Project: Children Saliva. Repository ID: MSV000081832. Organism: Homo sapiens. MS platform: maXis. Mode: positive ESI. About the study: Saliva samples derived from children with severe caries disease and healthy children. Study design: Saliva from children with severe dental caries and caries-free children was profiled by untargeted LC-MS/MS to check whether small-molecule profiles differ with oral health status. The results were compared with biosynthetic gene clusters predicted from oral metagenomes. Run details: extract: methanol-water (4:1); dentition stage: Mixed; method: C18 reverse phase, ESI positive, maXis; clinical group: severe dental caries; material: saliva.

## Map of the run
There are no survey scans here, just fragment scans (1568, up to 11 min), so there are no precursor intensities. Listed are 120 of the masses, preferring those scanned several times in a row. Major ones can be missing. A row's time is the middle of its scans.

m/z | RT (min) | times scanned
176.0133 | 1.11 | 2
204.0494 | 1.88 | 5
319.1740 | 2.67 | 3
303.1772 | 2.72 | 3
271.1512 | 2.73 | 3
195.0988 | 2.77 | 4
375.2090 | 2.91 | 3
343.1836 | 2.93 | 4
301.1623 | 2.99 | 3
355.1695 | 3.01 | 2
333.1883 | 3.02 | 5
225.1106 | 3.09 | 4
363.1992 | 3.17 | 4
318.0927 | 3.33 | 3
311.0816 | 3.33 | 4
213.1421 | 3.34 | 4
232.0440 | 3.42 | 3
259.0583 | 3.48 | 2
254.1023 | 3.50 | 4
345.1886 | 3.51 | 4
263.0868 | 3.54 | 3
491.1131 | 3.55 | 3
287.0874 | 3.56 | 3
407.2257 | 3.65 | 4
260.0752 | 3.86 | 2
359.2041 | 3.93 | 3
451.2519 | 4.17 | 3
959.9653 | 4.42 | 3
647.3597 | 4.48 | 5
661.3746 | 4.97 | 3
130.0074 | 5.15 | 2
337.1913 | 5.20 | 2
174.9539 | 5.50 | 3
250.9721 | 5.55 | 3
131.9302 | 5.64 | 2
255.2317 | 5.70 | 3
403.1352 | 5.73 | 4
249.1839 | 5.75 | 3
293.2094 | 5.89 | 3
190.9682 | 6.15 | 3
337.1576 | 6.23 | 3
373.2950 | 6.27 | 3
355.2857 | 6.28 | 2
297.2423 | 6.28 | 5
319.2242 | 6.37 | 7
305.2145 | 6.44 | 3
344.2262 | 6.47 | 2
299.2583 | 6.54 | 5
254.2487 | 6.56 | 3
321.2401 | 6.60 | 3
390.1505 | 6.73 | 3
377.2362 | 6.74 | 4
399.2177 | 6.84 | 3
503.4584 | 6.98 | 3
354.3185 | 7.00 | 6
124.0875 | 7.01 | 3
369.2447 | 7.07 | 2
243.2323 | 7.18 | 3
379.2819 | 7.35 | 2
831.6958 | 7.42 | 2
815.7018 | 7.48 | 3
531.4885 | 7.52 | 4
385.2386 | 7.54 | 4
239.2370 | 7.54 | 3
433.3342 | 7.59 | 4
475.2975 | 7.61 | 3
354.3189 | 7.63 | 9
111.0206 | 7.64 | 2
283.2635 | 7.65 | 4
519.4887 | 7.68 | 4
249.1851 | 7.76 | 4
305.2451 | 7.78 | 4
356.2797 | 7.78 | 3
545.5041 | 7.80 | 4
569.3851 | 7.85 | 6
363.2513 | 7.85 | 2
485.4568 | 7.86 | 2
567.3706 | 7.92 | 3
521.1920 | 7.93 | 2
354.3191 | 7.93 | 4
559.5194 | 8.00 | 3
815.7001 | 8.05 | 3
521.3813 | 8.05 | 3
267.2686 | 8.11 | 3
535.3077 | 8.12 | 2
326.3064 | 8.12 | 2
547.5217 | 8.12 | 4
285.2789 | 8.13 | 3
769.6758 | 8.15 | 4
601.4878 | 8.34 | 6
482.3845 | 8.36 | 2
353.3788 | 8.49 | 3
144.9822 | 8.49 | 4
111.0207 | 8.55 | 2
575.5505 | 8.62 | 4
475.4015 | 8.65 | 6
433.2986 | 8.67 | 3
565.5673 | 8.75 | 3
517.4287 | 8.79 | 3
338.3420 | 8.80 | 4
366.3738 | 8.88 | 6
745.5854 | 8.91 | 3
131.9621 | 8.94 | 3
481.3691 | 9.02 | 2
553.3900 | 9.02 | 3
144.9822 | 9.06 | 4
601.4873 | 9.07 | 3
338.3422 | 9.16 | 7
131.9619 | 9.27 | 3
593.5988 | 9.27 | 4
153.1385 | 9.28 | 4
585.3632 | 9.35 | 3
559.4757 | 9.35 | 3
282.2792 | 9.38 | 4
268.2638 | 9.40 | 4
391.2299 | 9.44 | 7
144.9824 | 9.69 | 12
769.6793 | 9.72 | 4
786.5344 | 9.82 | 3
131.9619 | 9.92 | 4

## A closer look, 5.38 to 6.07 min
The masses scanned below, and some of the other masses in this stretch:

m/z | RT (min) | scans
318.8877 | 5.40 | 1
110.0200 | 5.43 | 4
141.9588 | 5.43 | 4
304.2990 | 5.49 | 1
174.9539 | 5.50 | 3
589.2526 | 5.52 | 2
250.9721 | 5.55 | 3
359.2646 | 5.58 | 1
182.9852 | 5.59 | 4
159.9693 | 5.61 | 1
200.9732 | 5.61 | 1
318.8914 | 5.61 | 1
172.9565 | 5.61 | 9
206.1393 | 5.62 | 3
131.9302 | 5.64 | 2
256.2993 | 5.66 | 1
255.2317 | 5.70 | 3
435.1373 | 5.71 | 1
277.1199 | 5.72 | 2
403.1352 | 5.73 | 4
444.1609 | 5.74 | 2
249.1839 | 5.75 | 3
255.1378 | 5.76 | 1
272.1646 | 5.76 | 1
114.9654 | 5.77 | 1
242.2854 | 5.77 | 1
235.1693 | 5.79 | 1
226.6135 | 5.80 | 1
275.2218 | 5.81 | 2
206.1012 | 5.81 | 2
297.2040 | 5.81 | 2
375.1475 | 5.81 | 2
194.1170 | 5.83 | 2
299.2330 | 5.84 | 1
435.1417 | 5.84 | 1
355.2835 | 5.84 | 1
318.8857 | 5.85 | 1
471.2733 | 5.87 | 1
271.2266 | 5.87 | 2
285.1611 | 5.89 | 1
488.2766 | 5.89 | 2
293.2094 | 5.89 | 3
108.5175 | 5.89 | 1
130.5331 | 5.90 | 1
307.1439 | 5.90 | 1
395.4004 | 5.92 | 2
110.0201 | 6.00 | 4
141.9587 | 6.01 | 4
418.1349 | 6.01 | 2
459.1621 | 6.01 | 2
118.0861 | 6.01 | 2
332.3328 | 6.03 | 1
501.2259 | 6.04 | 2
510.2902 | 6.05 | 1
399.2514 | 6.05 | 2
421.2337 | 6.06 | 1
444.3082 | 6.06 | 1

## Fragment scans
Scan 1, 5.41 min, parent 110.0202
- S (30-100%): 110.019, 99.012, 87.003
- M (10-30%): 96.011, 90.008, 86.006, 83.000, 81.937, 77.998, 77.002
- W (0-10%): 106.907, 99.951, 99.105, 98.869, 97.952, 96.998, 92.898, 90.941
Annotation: Reads as inorganic or metal-containing ion. This scan alone may not settle the call.

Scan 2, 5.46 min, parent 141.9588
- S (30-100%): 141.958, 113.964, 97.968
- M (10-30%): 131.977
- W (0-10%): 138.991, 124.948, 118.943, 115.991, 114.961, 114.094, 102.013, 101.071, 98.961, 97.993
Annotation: Reads as inorganic or metal-containing ion.

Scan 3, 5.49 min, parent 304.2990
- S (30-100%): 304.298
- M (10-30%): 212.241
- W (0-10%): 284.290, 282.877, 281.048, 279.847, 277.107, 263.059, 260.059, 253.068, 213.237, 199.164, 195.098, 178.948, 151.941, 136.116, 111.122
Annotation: Ion formula C21H38N+; adduct and structure open. This scan alone may not settle the call.

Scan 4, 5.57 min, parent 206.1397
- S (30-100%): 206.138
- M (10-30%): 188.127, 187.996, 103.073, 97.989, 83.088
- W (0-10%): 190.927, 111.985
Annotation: C9H20NO4+; most likely C9H19NO4 as [M+H]+. No structure assigned.

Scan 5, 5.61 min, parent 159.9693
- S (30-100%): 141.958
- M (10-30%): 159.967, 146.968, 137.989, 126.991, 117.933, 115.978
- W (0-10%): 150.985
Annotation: Tentative composition C4H2NO4S+. This scan alone may not settle the call.
Fragment ions:
  141.958 C4NO3S+ (loss of H2O)
  126.991 C4HNO4+•

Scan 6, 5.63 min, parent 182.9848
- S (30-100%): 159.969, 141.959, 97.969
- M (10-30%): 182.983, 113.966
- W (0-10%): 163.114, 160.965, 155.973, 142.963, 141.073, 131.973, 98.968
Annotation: Reads as inorganic or metal-containing ion.

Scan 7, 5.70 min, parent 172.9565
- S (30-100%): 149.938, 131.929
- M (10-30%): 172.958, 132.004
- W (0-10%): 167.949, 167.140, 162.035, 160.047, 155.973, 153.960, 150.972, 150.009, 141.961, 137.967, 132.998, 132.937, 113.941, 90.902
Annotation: Reads as inorganic or metal-containing ion.

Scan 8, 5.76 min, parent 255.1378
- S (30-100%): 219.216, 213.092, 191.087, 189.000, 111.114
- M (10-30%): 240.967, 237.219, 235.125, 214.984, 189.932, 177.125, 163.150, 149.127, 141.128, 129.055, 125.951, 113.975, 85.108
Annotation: Tentative composition C17H19O2+. This scan alone may not settle the call. Some main peaks are unassigned, so the spectrum may be mixed.

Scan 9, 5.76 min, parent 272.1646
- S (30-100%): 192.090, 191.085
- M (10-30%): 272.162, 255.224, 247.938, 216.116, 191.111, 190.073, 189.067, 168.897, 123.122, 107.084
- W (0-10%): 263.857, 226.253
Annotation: Tentative composition C17H22NO2+.

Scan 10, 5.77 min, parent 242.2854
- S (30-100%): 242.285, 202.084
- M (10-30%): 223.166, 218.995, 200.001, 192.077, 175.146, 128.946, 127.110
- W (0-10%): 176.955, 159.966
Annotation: Tentative composition C16H36N+. Some main peaks are unassigned, so the spectrum may be mixed.

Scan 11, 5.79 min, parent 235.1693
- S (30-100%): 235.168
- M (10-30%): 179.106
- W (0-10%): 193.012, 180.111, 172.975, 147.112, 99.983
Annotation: C15H23O2+; most likely C15H22O2 as [M+H]+. No structure assigned.
Fragment ions:
  235.168 C15H23O2+ precursor
  179.106 C11H15O2+ (loss of C4H8)

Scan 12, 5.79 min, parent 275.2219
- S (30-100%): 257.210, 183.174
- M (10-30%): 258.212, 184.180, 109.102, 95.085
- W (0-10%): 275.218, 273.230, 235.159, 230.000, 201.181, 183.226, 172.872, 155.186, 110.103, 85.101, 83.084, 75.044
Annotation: Tentatively the lipid MG 12:0 (C15H30O4, [M+H]+). This scan alone may not settle the call.
Fragment ions:
  275.218 C15H31O4+ precursor
  257.210 C15H29O3+ (loss of H2O)
  183.174 C12H23O+ (loss of C3H8O3)
  95.085 C7H11+
  85.101 C6H13+ (loss of C9H18O4)
  75.044 C3H7O2+

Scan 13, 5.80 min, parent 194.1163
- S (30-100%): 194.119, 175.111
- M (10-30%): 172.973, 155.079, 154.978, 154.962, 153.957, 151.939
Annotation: Tentative composition C11H16NO2+. This scan alone may not settle the call.

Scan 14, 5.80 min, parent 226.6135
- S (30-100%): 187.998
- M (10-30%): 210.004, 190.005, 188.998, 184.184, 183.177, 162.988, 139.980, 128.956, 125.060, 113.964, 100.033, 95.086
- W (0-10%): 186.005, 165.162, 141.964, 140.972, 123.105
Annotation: Formula: undetermined. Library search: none.

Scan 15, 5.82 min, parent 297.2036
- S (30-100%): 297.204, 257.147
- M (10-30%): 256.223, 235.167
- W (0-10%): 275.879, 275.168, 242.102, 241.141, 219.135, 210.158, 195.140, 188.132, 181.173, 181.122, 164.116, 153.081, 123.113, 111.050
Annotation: Comes out with scan 12, and together they fit one molecule, C15H30O4, as [M+H]+ there and [M+Na]+ here. The ion is then C15H30NaO4+.

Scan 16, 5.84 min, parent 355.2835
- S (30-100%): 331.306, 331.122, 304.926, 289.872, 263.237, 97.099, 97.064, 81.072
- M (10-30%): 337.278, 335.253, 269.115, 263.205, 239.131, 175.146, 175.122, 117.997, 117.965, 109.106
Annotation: Tentative composition C21H39O4+. This scan alone may not settle the call. Some main peaks are unassigned, so the spectrum may be mixed.

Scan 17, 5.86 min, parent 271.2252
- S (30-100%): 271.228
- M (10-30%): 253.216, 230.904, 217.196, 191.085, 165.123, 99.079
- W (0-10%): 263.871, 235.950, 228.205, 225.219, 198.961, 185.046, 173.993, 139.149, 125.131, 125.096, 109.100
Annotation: Tentative composition C16H31O3+. This scan alone may not settle the call.

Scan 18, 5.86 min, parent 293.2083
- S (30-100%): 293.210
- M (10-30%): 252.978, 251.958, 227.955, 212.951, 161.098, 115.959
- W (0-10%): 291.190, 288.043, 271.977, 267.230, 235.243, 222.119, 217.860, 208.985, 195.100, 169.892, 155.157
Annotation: Tentative composition C16H30NaO3+. This ion alone may not settle the call.

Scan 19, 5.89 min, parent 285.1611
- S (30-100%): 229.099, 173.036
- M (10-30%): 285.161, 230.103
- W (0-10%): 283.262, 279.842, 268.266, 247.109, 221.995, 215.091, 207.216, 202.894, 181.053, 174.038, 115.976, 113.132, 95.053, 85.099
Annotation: Tentative composition C15H26O3P+. This scan alone may not settle the call.
Fragment ions:
  285.161 C15H26O3P+ precursor
  229.099 C11H18O3P+ (loss of C4H8)
  173.036 C7H10O3P+ (loss of C8H16)
  113.132 C8H17+ (loss of C7H9O3P)

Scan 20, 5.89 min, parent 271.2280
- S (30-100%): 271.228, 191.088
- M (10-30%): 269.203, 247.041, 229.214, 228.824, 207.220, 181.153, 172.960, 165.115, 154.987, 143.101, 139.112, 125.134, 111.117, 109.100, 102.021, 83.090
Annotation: Tentative composition C16H31O3+.

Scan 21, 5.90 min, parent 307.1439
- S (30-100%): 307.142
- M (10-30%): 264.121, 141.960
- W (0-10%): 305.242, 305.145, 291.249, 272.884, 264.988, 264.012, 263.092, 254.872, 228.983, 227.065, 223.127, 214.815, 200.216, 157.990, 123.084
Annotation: Tentative composition C15H25NaO3P+. This ion alone may not settle the call.

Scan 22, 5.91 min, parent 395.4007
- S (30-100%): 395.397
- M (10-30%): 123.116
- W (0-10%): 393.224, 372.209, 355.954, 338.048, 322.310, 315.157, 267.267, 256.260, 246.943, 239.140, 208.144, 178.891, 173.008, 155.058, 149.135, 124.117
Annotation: Tentative composition C25H51N2O+.

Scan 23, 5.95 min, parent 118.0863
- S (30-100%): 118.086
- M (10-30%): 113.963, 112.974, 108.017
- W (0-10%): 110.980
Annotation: Ion formula C5H12NO2+; adduct and structure open.

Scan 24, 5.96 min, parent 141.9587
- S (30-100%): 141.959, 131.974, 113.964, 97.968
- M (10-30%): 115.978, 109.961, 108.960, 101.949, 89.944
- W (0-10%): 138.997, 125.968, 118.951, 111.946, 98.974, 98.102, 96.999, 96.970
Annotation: Reads as inorganic or metal-containing ion.

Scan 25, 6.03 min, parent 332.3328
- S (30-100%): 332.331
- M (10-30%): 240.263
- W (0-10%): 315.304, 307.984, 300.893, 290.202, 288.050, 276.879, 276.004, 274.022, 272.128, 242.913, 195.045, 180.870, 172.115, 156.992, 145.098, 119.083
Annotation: Ion formula C23H42N+; adduct and structure open. This scan alone may not settle the call.

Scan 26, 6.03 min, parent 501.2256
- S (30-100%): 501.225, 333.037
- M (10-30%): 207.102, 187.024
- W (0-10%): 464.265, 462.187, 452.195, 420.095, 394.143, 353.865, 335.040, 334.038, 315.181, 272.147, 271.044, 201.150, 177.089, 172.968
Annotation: Tentative composition C29H34NaO6+.
Fragment ions:
  501.225 C29H34NaO6+ precursor
  333.037 C17H10NaO6+ (loss of C12H24)
  315.181 C16H27O6+ (loss of C13H7Na)
  207.102 C12H15O3+
  187.024 C7H7O6+
  177.089 C9H14NaO2+

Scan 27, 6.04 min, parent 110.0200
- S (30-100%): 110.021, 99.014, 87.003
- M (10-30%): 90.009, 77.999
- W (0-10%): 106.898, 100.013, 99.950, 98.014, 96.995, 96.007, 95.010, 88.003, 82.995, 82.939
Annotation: Reads as inorganic or metal-containing ion. This scan alone may not settle the call.

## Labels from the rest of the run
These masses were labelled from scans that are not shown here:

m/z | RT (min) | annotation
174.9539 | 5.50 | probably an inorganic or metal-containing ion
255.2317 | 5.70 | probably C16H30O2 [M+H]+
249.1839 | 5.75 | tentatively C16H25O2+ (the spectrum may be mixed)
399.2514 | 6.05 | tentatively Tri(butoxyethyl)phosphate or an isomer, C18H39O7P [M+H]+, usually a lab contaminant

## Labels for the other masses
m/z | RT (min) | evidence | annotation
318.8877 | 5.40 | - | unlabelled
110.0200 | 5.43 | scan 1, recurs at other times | probably an inorganic or metal-containing ion (perhaps background, or a peak's tail)
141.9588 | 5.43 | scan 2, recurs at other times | probably an inorganic or metal-containing ion (perhaps background, or a peak's tail)
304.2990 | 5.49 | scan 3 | probably C21H38N+
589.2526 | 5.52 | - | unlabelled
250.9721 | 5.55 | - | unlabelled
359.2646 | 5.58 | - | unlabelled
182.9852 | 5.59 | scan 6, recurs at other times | probably an inorganic or metal-containing ion (perhaps background, or a peak's tail)
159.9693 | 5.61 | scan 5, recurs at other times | tentatively C4H2NO4S+ (perhaps background, or a peak's tail)
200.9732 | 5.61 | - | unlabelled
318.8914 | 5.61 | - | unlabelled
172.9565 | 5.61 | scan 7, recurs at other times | probably an inorganic or metal-containing ion (perhaps background, or a peak's tail)
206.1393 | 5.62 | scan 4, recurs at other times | probably C9H19NO4 [M+H]+ (perhaps background, or a peak's tail)
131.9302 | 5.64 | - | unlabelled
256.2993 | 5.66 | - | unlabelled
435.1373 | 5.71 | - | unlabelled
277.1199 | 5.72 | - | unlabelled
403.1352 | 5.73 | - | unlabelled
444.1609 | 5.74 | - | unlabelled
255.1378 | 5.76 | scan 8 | tentatively C17H19O2+ (the spectrum may be mixed)
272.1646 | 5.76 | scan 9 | tentatively C17H22NO2+
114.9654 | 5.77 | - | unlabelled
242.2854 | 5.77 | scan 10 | tentatively C16H36N+ (the spectrum may be mixed)
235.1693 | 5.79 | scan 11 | probably C15H22O2 [M+H]+
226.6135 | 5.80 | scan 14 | unlabelled
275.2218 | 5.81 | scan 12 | tentatively MG 12:0, C15H30O4 [M+H]+
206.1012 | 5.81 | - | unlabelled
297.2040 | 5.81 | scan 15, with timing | probably [M+Na]+ of the molecule that gives 275.2218 (tentatively MG 12:0)
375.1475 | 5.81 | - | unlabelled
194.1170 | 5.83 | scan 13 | tentatively C11H16NO2+
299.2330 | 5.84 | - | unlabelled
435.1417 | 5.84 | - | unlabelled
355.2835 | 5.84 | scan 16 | tentatively C21H39O4+ (the spectrum may be mixed)
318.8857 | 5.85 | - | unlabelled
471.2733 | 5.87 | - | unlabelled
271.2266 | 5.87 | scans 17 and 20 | tentatively C16H31O3+
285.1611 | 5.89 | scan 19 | tentatively C15H26O3P+
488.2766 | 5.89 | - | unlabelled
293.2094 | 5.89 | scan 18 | tentatively C16H30NaO3+
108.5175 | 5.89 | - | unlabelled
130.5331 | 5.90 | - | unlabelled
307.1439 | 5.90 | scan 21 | tentatively C15H25NaO3P+
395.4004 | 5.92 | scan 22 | tentatively C25H51N2O+
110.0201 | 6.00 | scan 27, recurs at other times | probably an inorganic or metal-containing ion (perhaps background, or a peak's tail)
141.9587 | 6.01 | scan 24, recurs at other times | probably an inorganic or metal-containing ion (perhaps background, or a peak's tail)
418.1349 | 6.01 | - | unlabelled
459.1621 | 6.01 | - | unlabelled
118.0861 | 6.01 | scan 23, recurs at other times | probably C5H12NO2+ (perhaps background, or a peak's tail)
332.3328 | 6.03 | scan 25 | probably C23H42N+
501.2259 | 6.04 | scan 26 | tentatively C29H34NaO6+
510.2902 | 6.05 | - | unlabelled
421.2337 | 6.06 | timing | probably [M+Na]+ of the molecule that gives 399.2514 (tentatively Tri(butoxyethyl)phosphate or an isomer), usually a lab contaminant
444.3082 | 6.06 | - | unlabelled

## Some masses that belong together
- At 5.81 min, 2 masses probably come from one molecule, tentatively MG 12:0 (C15H30O4): 275.2218 [M+H]+ and 297.2040 [M+Na]+.
- At 6.05 min, 2 masses probably come from one molecule, tentatively Tri(butoxyethyl)phosphate or an isomer (C18H39O7P), usually a lab contaminant: 399.2514 [M+H]+ and 421.2337 [M+Na]+.